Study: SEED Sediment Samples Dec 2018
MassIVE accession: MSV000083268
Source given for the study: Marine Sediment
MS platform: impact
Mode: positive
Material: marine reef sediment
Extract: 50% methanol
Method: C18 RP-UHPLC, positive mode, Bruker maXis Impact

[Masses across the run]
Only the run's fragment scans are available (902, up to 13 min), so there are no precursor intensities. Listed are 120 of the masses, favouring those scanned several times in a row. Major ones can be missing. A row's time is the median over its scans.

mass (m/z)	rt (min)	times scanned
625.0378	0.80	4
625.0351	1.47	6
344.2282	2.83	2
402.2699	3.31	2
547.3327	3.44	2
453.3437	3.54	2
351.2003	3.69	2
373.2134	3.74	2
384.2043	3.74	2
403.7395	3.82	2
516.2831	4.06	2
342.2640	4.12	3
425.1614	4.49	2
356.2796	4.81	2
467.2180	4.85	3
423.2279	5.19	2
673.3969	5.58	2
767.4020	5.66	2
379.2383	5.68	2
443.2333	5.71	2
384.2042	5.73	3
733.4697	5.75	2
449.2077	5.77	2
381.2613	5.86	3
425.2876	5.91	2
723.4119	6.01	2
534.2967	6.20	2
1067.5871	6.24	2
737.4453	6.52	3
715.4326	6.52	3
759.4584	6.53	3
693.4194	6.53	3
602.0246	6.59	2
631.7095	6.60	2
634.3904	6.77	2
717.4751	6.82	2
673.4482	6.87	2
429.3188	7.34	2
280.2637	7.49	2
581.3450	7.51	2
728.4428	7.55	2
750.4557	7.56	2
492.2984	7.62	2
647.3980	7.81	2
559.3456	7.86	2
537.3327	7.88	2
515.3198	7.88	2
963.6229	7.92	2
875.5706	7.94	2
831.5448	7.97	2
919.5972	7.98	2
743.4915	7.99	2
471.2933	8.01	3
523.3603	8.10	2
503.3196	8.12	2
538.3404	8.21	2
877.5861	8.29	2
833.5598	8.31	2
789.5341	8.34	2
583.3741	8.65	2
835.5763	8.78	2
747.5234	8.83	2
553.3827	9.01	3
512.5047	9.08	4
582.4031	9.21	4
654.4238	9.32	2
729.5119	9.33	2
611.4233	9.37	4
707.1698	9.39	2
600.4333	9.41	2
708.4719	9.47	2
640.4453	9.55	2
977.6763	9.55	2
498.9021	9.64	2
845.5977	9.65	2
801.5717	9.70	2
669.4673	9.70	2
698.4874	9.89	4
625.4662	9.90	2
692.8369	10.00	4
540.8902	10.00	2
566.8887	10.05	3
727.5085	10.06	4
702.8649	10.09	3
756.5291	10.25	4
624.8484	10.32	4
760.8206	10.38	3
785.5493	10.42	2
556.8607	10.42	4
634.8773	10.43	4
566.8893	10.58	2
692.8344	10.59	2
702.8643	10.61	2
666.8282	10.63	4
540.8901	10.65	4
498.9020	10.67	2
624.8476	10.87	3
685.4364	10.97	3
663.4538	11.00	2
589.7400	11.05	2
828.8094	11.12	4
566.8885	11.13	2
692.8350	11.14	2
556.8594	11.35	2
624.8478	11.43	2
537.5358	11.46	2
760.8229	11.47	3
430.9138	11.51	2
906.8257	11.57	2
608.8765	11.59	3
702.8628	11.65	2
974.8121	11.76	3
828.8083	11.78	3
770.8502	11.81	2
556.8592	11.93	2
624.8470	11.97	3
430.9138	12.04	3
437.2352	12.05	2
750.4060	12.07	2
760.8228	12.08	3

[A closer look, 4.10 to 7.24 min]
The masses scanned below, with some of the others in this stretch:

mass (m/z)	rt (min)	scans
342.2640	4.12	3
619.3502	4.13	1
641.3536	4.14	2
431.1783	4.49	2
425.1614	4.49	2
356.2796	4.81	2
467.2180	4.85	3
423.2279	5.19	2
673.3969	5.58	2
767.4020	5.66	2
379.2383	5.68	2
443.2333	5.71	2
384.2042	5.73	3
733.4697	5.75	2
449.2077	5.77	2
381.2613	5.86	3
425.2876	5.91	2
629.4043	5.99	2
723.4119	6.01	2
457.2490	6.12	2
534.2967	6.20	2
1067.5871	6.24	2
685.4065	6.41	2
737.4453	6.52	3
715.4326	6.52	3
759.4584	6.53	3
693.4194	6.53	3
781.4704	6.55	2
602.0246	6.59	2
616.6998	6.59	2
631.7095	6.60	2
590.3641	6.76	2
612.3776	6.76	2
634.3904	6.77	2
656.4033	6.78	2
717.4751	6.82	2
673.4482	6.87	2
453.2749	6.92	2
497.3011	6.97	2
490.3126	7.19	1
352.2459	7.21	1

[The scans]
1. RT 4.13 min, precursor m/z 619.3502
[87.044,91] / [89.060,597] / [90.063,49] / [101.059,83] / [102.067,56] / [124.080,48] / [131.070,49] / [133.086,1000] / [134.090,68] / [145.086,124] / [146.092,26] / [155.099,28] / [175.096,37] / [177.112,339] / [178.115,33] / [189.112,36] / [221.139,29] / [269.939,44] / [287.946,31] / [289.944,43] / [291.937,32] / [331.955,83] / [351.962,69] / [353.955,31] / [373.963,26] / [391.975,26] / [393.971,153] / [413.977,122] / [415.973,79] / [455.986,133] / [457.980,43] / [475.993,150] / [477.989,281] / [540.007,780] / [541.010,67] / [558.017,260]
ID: Fragments with one fitting formula: 145.086 C7H13O3+, 133.086 C6H13O3+, 89.060 C4H9O2+, 87.044 C4H7O2+. No confident formula. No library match.

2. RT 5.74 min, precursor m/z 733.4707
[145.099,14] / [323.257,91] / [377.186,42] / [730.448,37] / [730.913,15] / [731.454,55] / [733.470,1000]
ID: Candidate ion formulas, none certain: C36H70NaO13+ 0.10. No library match.

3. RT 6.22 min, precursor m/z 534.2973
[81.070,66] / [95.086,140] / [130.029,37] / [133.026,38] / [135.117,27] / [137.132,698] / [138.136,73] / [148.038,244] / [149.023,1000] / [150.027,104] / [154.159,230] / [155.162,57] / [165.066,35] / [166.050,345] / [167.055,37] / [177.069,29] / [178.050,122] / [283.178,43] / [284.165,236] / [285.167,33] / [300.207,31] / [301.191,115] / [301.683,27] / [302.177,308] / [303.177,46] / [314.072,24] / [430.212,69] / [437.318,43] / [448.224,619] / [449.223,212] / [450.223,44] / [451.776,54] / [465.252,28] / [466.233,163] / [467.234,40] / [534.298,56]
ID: Mass differences fit C5H8 to 466.233. Fragments with one fitting formula: 154.159 C10H20N+, 137.132 C10H17+. No confident formula. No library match.

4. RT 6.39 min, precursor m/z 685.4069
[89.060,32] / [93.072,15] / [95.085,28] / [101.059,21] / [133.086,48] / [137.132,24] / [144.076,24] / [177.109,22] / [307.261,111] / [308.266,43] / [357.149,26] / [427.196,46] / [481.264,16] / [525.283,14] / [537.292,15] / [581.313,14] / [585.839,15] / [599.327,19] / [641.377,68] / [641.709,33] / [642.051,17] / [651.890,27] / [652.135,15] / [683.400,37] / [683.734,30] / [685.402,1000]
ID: Fragments with one fitting formula: 144.076 C5H10N3O2+, 137.132 C10H17+, 133.086 C6H13O3+. No confident formula. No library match.

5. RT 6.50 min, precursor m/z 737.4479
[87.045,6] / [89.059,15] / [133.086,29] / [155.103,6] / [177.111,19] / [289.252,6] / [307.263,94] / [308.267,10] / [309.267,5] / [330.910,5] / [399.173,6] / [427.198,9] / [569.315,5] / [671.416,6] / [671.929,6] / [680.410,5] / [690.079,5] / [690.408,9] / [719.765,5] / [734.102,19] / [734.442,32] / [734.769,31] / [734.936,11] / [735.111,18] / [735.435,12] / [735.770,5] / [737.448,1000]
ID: Fragments with one fitting formula: 133.086 C6H13O3+, 87.045 C4H7O2+. No confident formula. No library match.

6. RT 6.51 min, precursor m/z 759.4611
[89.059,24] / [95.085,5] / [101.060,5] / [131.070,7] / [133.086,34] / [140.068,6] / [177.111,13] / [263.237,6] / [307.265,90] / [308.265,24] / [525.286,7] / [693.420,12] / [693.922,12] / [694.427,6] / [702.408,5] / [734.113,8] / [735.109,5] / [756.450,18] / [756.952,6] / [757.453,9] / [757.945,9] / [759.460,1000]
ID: Fragments with one fitting formula: 133.086 C6H13O3+, 131.070 C6H11O3+, 101.060 C5H9O2+, 95.085 C7H11+, 89.059 C4H9O2+. No confident formula. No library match.

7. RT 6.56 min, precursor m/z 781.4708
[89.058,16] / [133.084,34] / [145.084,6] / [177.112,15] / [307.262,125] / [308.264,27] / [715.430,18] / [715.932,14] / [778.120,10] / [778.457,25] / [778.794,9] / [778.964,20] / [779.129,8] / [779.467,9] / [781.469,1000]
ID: Tentative composition C42H69O13+. This scan alone may not settle the call.

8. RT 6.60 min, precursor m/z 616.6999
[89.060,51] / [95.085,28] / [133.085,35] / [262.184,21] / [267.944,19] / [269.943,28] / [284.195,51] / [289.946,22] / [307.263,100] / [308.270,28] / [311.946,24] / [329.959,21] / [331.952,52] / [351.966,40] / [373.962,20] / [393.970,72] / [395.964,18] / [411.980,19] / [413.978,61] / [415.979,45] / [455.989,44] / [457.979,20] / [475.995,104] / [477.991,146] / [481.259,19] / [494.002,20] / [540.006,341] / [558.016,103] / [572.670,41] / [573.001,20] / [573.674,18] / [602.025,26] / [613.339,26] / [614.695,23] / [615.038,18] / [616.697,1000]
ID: Fragments with one fitting formula: 95.085 C7H11+, 89.060 C4H9O2+. No confident formula. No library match.

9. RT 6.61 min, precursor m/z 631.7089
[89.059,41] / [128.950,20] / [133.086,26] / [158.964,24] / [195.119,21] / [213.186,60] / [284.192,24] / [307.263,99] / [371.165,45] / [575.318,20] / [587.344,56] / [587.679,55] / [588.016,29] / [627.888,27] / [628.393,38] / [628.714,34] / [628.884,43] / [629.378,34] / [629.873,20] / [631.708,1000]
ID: Fragments with one fitting formula: 133.086 C6H13O3+, 89.059 C4H9O2+. No confident formula. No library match.

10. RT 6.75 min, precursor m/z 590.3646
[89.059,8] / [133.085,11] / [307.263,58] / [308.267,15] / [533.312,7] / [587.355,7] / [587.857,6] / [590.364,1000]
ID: Fragments with one fitting formula: 133.085 C6H13O3+, 89.059 C4H9O2+. No confident formula. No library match.

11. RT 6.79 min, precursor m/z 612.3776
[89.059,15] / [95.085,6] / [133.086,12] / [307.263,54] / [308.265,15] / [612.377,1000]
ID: Fragments with one fitting formula: 133.086 C6H13O3+, 95.085 C7H11+, 89.059 C4H9O2+. No confident formula. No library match.

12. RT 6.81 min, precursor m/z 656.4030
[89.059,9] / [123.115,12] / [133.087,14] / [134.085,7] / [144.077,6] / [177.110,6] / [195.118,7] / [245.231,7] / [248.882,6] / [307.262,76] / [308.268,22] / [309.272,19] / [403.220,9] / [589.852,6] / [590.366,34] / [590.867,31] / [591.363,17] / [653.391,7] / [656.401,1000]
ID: Fragments with one fitting formula: 144.077 C5H10N3O2+, 89.059 C4H9O2+. No confident formula. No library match.

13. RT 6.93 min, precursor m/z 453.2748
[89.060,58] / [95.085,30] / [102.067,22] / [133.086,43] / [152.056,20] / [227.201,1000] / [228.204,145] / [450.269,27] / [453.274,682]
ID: Tentatively Repaglinide, CCOc1cc(CC(=O)NC(CC(C)C)c2ccccc2N2CCCCC2)ccc1C(=O)O (C27H36N2O4, [M+H]+). This scan alone may not settle the call.
Assigned peaks:
453.274 C27H37N2O4+ precursor
227.201 C14H27O2+
Ranked candidates for C27H36N2O4 [M+H]+:
Repaglinide, CCOc1cc(CC(=O)NC(CC(C)C)c2ccccc2N2CCCCC2)ccc1C(=O)O, p=0.56
not listed, p=0.44

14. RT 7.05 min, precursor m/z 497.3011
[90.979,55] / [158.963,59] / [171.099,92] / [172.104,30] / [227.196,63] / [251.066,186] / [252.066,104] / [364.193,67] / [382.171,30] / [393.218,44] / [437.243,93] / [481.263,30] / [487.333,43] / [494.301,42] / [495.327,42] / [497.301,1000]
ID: Tentative composition C29H41N2O5+.

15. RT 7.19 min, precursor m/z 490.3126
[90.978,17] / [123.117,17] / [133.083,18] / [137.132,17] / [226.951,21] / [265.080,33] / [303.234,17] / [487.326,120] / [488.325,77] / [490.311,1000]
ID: Fragments with one fitting formula: 137.132 C10H17+, 123.117 C9H15+. No confident formula. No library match.

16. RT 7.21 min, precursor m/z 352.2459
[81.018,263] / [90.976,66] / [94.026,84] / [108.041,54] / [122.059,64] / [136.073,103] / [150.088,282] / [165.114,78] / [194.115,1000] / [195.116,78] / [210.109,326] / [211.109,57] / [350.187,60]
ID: Likely formula C18H35NO4 ([M+Na]+, ion C18H35NNaO4+).
Assigned peaks:
194.115 C9H17NNaO2+ loss of C9H18O2
150.088 C7H13NNaO+
136.073 C6H11NNaO+
122.059 C7H8NO+
108.041 C4H7NNaO+
94.026 C3H5NNaO+
Ranked candidates for C18H35NO4 [M+Na]+:
CCCCCCCCC1OOC(CCCCCCCC(N)=O)O1 (in silico), p=0.19
not listed, p=0.81

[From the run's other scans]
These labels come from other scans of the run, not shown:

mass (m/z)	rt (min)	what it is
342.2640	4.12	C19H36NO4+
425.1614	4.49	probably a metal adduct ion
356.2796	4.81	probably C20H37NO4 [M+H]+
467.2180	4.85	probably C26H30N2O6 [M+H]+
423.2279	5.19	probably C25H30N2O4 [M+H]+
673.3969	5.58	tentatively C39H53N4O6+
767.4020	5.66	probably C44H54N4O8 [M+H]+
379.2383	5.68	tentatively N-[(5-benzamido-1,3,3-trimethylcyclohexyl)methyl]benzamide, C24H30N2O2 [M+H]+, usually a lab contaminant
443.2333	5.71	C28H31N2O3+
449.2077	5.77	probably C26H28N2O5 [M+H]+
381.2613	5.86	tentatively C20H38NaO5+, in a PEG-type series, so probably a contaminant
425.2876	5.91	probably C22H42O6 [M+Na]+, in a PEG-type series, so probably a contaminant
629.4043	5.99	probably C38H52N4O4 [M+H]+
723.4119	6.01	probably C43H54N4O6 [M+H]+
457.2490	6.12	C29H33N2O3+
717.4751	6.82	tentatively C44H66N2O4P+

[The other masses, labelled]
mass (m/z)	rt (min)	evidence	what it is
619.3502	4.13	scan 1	no label
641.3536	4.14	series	likely a PEG-type polymer or detergent, in a series with steps of C2H4O
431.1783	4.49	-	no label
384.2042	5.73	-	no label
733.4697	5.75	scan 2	no label
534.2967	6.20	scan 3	no label
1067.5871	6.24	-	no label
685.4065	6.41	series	likely a PEG-type polymer or detergent, in a series with steps of C2H4O
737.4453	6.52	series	likely a PEG-type polymer or detergent, in a series with steps of C2H4O
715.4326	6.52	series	likely a PEG-type polymer or detergent, in a series with steps of C2H4O
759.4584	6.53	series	likely a PEG-type polymer or detergent, in a series with steps of C2H4O
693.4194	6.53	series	likely a PEG-type polymer or detergent, in a series with steps of C2H4O
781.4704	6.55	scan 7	tentatively C42H69O13+, in a PEG-type series, so probably a contaminant
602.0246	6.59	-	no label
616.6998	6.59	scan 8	no label
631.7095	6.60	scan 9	no label
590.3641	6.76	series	likely a PEG-type polymer or detergent, in a series with steps of C2H4O
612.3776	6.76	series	likely a PEG-type polymer or detergent, in a series with steps of C2H4O
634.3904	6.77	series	likely a PEG-type polymer or detergent, in a series with steps of C2H4O
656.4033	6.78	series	likely a PEG-type polymer or detergent, in a series with steps of C2H4O
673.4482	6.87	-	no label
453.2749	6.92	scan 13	tentatively Repaglinide, C27H36N2O4 [M+H]+
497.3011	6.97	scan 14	tentatively C29H41N2O5+
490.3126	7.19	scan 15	no label
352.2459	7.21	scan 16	probably C18H35NO4 [M+Na]+